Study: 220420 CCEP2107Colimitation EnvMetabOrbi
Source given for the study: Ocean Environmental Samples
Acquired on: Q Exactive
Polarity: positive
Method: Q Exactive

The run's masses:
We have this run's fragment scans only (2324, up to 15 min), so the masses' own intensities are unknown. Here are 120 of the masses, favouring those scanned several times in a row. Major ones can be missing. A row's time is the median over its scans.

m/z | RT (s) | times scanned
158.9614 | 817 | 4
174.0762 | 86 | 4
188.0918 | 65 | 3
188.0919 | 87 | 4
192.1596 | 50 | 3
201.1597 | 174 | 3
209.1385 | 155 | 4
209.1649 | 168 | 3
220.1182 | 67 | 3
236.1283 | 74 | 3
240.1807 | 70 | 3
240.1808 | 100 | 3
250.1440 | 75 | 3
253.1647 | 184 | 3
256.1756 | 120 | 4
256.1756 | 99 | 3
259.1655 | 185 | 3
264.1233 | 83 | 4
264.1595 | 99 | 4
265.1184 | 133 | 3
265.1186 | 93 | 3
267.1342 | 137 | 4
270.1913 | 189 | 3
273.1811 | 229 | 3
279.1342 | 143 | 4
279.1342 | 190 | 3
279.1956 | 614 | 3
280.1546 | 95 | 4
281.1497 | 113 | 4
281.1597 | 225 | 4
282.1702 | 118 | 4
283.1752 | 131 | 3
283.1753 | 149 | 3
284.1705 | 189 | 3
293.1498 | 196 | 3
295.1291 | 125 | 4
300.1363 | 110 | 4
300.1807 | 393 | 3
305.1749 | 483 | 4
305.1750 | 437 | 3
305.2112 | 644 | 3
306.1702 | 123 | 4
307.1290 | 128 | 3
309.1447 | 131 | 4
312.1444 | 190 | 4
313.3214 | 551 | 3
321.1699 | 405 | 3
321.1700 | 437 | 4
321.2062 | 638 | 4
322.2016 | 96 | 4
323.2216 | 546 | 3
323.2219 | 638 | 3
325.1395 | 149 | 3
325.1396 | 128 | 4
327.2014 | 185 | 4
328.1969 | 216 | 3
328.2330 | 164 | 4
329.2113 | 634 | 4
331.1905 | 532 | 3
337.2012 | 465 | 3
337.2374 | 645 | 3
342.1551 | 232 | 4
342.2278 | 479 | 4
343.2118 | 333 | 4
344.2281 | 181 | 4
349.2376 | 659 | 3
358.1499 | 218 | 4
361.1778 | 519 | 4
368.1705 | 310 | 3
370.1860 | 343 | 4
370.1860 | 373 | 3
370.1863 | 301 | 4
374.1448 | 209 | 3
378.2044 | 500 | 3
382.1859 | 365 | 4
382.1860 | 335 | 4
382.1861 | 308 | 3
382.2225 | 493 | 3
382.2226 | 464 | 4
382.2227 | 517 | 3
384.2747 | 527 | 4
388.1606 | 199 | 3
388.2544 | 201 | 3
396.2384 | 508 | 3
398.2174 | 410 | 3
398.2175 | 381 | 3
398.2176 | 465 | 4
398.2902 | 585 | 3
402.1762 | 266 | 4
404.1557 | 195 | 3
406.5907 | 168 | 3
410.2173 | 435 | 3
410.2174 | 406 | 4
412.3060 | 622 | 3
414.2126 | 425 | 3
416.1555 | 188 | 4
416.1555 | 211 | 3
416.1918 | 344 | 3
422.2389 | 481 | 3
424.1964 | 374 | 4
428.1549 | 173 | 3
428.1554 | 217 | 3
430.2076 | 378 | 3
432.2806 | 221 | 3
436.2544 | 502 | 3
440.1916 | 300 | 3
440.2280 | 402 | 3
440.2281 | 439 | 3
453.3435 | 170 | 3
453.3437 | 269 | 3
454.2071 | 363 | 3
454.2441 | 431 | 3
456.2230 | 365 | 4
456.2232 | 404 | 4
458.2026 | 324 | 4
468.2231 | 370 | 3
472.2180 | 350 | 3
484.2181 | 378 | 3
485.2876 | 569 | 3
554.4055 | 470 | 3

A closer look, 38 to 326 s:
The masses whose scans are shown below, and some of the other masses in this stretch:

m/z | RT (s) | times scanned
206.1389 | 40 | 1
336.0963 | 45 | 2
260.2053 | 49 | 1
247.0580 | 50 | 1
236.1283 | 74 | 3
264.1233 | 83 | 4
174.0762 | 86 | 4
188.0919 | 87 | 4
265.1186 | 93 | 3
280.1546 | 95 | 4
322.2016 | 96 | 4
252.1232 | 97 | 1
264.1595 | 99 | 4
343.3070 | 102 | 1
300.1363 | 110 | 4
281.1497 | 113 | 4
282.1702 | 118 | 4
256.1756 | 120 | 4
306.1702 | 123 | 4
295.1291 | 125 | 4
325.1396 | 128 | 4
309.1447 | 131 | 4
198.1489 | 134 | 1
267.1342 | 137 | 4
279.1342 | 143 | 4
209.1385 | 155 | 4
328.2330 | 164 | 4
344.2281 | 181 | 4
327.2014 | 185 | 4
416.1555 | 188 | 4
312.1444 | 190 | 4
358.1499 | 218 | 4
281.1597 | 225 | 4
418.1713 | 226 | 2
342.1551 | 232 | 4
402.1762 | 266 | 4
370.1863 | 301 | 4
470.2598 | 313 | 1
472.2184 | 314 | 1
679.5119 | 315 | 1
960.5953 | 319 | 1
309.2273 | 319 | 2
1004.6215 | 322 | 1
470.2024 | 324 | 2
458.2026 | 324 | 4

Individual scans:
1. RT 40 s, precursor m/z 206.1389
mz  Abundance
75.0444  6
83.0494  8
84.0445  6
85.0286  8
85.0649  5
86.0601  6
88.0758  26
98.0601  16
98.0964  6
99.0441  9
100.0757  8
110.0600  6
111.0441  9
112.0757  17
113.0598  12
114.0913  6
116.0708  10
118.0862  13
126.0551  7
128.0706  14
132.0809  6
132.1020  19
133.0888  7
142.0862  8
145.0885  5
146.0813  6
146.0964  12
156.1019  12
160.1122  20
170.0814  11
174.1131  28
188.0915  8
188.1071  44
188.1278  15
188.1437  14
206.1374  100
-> Ion formula C9H20NO4+; adduct and structure open. Confidence 0.95.
Peak formulas, by exact mass: 75.0444 C3H7O2+ (C6H13NO2 lost); 83.0494 C5H7O+; 84.0445 C4H6NO+; 85.0286 C4H5O2+; 85.0649 C5H9O+ (C4H11NO3 lost); 86.0601 C4H8NO+ (C5H12O3 lost); 88.0758 C4H10NO+ (C5H10O3 lost); 98.0601 C5H8NO+; 98.0964 C6H12N+ (C3H8O4 lost); 99.0441 C5H7O2+; 100.0757 C5H10NO+ (C4H10O3 lost); 110.0600 C6H8NO+; 111.0441 C6H7O2+; 112.0757 C6H10NO+; 113.0598 C6H9O2+; 114.0913 C6H12NO+ (C3H8O3 lost); 116.0708 C5H10NO2+ (C4H10O2 lost); 118.0862 C5H12NO2+ (C4H8O2 lost); 126.0551 C6H8NO2+; 128.0706 C6H10NO2+; 132.1020 C6H14NO2+ (C3H6O2 lost); 142.0862 C7H12NO2+; 146.0813 C6H12NO3+ (C3H8O lost); 156.1019 C8H14NO2+; 174.1131 C8H16NO3+ (CH4O lost); 188.1278 C9H18NO3+ (H2O lost); 206.1374 precursor

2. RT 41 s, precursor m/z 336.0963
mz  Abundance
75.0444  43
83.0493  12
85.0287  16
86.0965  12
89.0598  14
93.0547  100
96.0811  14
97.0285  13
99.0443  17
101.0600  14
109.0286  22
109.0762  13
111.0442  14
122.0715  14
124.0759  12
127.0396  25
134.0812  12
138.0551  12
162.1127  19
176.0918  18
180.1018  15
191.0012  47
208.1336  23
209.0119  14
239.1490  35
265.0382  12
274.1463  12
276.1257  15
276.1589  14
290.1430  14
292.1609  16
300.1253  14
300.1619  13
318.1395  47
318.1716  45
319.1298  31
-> Tentatively O=S(=O)(O)CC1OC(OCC(O)CO)C(O)C(O)C1O or a related isomer (C9H18O10S, [M+NH4]+). Confidence 0.51.
Peak formulas, by exact mass: 75.0444 C3H7O2+; 83.0493 C5H7O+; 85.0287 C4H5O2+; 89.0598 C4H9O2+; 93.0547 C3H9O3+; 97.0285 C5H5O2+; 99.0443 C5H7O2+; 101.0600 C5H9O2+; 109.0286 C6H5O2+; 111.0442 C6H7O2+; 127.0396 C6H7O3+; 162.1127 C7H16NO3+ (C2H6O7S lost); 176.0918 C7H14NO4+; 191.0012 C6H7O5S+; 209.0119 C6H9O6S+; 265.0382 C9H13O7S+
Candidates for C9H18O10S [M+NH4]+, with the chance of each: O=S(=O)(O)CC1OC(OCC(O)CO)C(O)C(O)C1O 0.16; O=S(=O)(O)CC1OC(OC(CO)CO)C(O)C(O)C1O 0.03; not listed 0.81

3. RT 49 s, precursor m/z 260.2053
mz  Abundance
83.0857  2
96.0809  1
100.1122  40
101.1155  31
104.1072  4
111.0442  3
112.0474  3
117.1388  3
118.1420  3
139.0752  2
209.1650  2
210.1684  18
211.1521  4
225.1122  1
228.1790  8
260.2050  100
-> Ion formula C13H27N2O3+; adduct and structure open. What was isolated is the M+1 isotope of that ion.

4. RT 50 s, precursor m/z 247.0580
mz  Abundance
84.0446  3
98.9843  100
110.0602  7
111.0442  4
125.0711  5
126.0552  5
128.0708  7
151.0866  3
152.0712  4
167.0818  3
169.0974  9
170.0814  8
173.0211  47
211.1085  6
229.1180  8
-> Tentative formulas, best first: C6H16O8P+ 0.28. Fragments with one fitting formula: 170.0814 C8H12NO3+, 128.0708 C6H10NO2+, 110.0602 C6H8NO+.

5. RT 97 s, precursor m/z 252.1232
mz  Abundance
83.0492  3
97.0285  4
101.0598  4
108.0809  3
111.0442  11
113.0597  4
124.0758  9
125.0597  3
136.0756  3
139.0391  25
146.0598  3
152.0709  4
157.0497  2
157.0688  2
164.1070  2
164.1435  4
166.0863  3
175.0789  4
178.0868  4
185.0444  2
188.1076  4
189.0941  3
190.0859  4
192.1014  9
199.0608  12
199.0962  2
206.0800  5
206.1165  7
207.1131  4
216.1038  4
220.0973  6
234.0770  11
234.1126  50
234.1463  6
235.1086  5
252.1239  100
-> C13H18NO4+; most likely C13H17NO4 as [M+H]+. No structure assigned. Confidence 0.84.
Peak formulas, by exact mass: 83.0492 C5H7O+ (C8H11NO3 lost); 97.0285 C5H5O2+ (C8H13NO2 lost); 101.0598 C5H9O2+ (C8H9NO2 lost); 108.0809 C7H10N+ (C6H8O4 lost); 111.0442 C6H7O2+ (C7H11NO2 lost); 113.0597 C6H9O2+ (C7H9NO2 lost); 124.0758 C7H10NO+ (C6H8O3 lost); 125.0597 C7H9O2+ (C6H9NO2 lost); 136.0756 C8H10NO+ (C5H8O3 lost); 139.0391 C7H7O3+ (C6H11NO lost); 146.0598 C9H8NO+ (C4H10O3 lost); 152.0709 C8H10NO2+ (C5H8O2 lost); 157.0497 C7H9O4+ (C6H9N lost); 164.1070 C10H14NO+ (C3H4O3 lost); 164.1435 C11H18N+ (C2O4 lost); 166.0863 C9H12NO2+ (C4H6O2 lost); 178.0868 C10H12NO2+ (C3H6O2 lost); 188.1076 C12H14NO+ (CH2O2 + H2O lost); 190.0859 C11H12NO2+ (C2H6O2 lost); 192.1014 C11H14NO2+ (C2H4O2 lost); 199.0962 C10H15O4+ (C3H3N lost); 220.0973 C12H14NO3+ (CH4O lost); 234.1126 C13H16NO3+ (H2O lost); 252.1239 precursor

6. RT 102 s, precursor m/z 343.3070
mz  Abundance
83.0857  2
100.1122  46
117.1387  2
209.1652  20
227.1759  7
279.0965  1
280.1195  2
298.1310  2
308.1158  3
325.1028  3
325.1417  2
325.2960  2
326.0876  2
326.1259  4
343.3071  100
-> Tentative formulas, best first: C18H39N4O2+ 0.62. If right, neutral C18H38N4O2, [M+H]+. Under C18H39N4O2+: fragment formulas: 325.2960 C18H37N4O+, 227.1759 C12H23N2O2+, 100.1122 C6H14N+.

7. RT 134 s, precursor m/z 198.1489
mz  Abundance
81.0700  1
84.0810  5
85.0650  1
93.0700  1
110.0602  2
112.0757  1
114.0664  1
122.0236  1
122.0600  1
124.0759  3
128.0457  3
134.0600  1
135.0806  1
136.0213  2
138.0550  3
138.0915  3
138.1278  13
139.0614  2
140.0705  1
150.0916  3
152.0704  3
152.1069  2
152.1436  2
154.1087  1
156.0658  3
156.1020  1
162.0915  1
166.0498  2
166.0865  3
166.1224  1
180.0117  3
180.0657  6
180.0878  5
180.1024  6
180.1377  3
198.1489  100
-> Ion formula C11H20NO2+; adduct and structure open.

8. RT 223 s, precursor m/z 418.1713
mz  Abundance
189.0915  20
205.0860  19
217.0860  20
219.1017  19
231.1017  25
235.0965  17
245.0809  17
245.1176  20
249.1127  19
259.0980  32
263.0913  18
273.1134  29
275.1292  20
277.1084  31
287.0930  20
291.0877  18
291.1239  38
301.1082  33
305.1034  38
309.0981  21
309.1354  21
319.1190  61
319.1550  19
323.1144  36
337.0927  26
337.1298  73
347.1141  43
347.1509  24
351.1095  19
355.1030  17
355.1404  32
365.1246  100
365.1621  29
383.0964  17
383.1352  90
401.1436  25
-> C18H28NO10+; most likely C18H24O10 as [M+NH4]+. No structure assigned.

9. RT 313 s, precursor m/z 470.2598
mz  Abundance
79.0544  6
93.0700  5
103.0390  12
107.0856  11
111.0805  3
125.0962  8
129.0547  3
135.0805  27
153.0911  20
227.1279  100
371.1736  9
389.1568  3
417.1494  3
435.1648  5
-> Ion formula probably C20H40NO11+. Confidence 0.56.
Peak formulas, by exact mass: 79.0544 C6H7+; 93.0700 C7H9+; 103.0390 C4H7O3+; 107.0856 C8H11+; 125.0962 C8H13O+; 135.0805 C9H11O+; 153.0911 C9H13O2+; 227.1279 C12H19O4+

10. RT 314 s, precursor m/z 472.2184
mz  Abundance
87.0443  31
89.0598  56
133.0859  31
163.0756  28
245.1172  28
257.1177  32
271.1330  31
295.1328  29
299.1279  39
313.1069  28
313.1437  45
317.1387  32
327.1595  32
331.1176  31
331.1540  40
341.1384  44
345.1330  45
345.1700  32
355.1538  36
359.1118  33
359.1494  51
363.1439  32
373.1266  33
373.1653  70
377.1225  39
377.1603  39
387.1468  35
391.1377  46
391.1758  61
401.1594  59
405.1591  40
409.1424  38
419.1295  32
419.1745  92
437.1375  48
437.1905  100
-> C22H34NO10+; most likely C22H30O10 as [M+NH4]+. No structure assigned. Confidence 0.92.
Peak formulas, by exact mass: 87.0443 C4H7O2+; 89.0598 C4H9O2+; 163.0756 C10H11O2+; 245.1172 C15H17O3+; 257.1177 C16H17O3+; 295.1328 C19H19O3+; 313.1437 C19H21O4+; 327.1595 C20H23O4+; 331.1540 C19H23O5+; 341.1384 C20H21O5+; 345.1330 C19H21O6+; 345.1700 C20H25O5+; 355.1538 C21H23O5+; 359.1494 C20H23O6+; 363.1439 C19H23O7+; 373.1653 C21H25O6+; 377.1225 C19H21O8+; 377.1603 C20H25O7+; 391.1758 C21H27O7+; 401.1594 C22H25O7+

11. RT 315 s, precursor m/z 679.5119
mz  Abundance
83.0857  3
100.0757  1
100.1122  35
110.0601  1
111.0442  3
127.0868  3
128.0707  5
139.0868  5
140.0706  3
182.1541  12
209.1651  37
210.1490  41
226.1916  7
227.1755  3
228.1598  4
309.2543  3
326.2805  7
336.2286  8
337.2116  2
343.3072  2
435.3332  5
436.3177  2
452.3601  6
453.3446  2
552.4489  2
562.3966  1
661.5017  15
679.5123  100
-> Tentatively O=C1CCCCC(=O)NCCCCCCNC(=O)CCCCC(=O)NCCCCCCNC(=O)CCCCC(=O)NCCCCCCN1 or a related isomer (C36H66N6O6, [M+H]+). Confidence 0.51.
Peak formulas, by exact mass: 83.0857 C6H11+; 100.1122 C6H14N+; 111.0442 C6H7O2+; 127.0868 C6H11N2O+; 128.0707 C6H10NO2+; 139.0868 C7H11N2O+; 140.0706 C7H10NO2+; 182.1541 C11H20NO+; 209.1651 C12H21N2O+; 210.1490 C12H20NO2+; 226.1916 C12H24N3O+; 227.1755 C12H23N2O2+; 228.1598 C12H22NO3+; 309.2543 C18H33N2O2+; 326.2805 C18H36N3O2+; 336.2286 C18H30N3O3+; 337.2116 C18H29N2O4+; 343.3072 C18H39N4O2+; 435.3332 C24H43N4O3+; 436.3177 C24H42N3O4+; 452.3601 C24H46N5O3+; 453.3446 C24H45N4O4+; 552.4489 C30H58N5O4+ (C6H9NO2 lost); 661.5017 C36H65N6O5+ (H2O lost); 679.5123 precursor
Candidates for C36H66N6O6 [M+H]+, with the chance of each: O=C1CCCCC(=O)NCCCCCCNC(=O)CCCCC(=O)NCCCCCCNC(=O)CCCCC(=O)NCCCCCCN1 0.35; not listed 0.65

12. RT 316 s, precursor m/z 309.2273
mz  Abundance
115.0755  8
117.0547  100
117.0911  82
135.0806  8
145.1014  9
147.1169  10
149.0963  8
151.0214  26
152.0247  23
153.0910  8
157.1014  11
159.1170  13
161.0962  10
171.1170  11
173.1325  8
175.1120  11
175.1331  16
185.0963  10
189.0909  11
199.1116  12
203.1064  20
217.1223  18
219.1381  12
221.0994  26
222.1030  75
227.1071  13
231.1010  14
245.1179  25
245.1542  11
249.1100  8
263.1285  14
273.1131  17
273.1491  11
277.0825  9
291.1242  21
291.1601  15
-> C15H33O6+; most likely C15H32O6 as [M+H]+. No structure assigned. Some main peaks are unassigned, so the spectrum may be mixed.

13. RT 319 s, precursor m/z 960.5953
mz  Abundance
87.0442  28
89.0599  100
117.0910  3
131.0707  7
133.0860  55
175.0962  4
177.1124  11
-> [M+NH4]+ of C42H86O22, probably OCCOCCOCCOCCOCCOCCOCCOCCOCCOCCOCCOCCOCCOCCOCCOCCOCCOCCOCCOCCOCCO. Confidence 0.77. Class: Organooxygen compounds.
Peak formulas, by exact mass: 87.0442 C4H7O2+; 89.0599 C4H9O2+ (*CCOCCO); 131.0707 C6H11O3+; 177.1124 C8H17O4+ (*CCOCCOCCOCCO)
Candidates for C42H86O22 [M+NH4]+, with the chance of each: OCCOCCOCCOCCOCCOCCOCCOCCOCCOCCOCCOCCOCCOCCOCCOCCOCCOCCOCCOCCOCCO 0.77; not listed 0.23

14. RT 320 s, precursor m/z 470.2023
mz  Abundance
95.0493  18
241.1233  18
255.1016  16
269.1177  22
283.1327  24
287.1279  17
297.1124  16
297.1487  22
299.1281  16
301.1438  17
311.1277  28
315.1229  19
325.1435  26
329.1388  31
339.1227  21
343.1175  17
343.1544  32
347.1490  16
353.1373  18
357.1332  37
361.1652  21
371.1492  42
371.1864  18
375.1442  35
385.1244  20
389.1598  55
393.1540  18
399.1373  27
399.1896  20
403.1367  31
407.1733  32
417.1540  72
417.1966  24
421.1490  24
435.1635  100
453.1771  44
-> Ion formula C22H32NO10+; adduct and structure open. Confidence 0.99.
Peak formulas, by exact mass: 95.0493 C6H7O+; 241.1233 C16H17O2+; 255.1016 C16H15O3+; 287.1279 C17H19O4+ (C5H13NO6 lost); 297.1487 C19H21O3+; 301.1438 C18H21O4+ (C4H11NO6 lost); 311.1277 C19H19O4+; 325.1435 C20H21O4+; 329.1388 C19H21O5+; 339.1227 C20H19O5+; 343.1175 C19H19O6+; 343.1544 C20H23O5+; 347.1490 C19H23O6+ (C3H9NO4 lost); 357.1332 C20H21O6+; 361.1652 C20H25O6+ (C2H7NO4 lost); 371.1492 C21H23O6+; 375.1442 C20H23O7+; 389.1598 C21H25O7+; 393.1540 C20H25O8+ (C2H7NO2 lost); 399.1896 C19H29NO8+•; 417.1540 C22H25O8+ (2 H2O + NH3 lost); 421.1490 C21H25O9+; 453.1771 C22H29O10+ (NH3 lost)

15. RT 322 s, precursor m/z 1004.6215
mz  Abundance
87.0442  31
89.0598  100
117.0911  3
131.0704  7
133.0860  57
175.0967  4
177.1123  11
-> [M+NH4]+ of C44H90O23, probably OCCOCCOCCOCCOCCOCCOCCOCCOCCOCCOCCOCCOCCOCCOCCOCCOCCOCCOCCOCCOCCOCCO. Confidence 0.75. Class: Organooxygen compounds.
Peak formulas, by exact mass: 87.0442 C4H7O2+; 89.0598 C4H9O2+ (*CCOCCO); 131.0704 C6H11O3+; 177.1123 C8H17O4+ (*CCOCCOCCOCCO)
Candidates for C44H90O23 [M+NH4]+, with the chance of each: OCCOCCOCCOCCOCCOCCOCCOCCOCCOCCOCCOCCOCCOCCOCCOCCOCCOCCOCCOCCOCCOCCO 0.75; not listed 0.25

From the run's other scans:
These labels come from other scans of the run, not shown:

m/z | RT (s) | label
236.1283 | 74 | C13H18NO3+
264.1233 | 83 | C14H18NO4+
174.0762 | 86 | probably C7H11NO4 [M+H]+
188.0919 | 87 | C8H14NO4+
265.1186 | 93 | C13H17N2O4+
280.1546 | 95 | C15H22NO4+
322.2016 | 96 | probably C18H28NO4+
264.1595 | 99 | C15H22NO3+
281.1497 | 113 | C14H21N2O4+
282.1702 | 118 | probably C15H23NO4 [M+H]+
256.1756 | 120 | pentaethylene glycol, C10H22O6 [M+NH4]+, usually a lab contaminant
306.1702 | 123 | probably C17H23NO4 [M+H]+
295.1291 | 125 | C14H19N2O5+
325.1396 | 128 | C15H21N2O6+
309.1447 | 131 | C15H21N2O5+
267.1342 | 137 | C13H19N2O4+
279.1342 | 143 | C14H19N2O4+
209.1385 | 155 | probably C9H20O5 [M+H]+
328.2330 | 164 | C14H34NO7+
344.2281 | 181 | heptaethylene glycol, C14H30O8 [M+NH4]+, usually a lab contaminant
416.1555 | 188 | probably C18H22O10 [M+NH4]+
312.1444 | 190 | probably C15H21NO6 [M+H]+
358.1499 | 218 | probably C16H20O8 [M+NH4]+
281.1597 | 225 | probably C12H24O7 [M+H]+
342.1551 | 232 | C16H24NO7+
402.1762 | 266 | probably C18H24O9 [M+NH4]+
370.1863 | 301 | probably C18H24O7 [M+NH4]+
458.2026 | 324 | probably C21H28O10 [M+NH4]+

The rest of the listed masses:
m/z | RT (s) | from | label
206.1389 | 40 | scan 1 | C9H20NO4+
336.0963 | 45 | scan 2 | tentatively O=S(=O)(O)CC1OC(OCC(O)CO)C(O)C(O)C1O or an isomer, C9H18O10S [M+NH4]+
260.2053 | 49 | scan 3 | perhaps an isotope peak of C13H27N2O3+
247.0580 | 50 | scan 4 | unknown
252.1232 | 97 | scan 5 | probably C13H17NO4 [M+H]+
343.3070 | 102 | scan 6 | unknown
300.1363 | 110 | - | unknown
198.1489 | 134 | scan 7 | probably C11H20NO2+
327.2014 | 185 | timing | probably [M+H]+ of the molecule that gives 344.2281 (heptaethylene glycol), usually a lab contaminant
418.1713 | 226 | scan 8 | probably C18H24O10 [M+NH4]+
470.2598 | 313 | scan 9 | tentatively C20H40NO11+
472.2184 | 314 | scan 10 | probably C22H30O10 [M+NH4]+
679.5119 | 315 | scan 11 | tentatively O=C1CCCCC(=O)NCCCCCCNC(=O)CCCCC(=O)NCCCCCCNC(=O)CCCCC(=O)NCCCCCCN1 or an isomer, C36H66N6O6 [M+H]+, usually a lab contaminant
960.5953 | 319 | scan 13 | likely OCCOCCOCCOCCOCCOCCOCCOCCOCCOCCOCCOCCOCCOCCOCCOCCOCCOCCOCCOCCOCCO, C42H86O22 [M+NH4]+, usually a lab contaminant
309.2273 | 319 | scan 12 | probably C15H32O6 [M+H]+ (the spectrum may be mixed)
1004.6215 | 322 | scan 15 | likely OCCOCCOCCOCCOCCOCCOCCOCCOCCOCCOCCOCCOCCOCCOCCOCCOCCOCCOCCOCCOCCOCCO, C44H90O23 [M+NH4]+, usually a lab contaminant
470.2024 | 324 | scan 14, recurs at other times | C22H32NO10+ (perhaps background, or a peak's tail)

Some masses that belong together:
- At 181 s, 2 masses probably come from one molecule, heptaethylene glycol (C14H30O8), usually a lab contaminant: 344.2281 [M+NH4]+ and 327.2014 [M+H]+.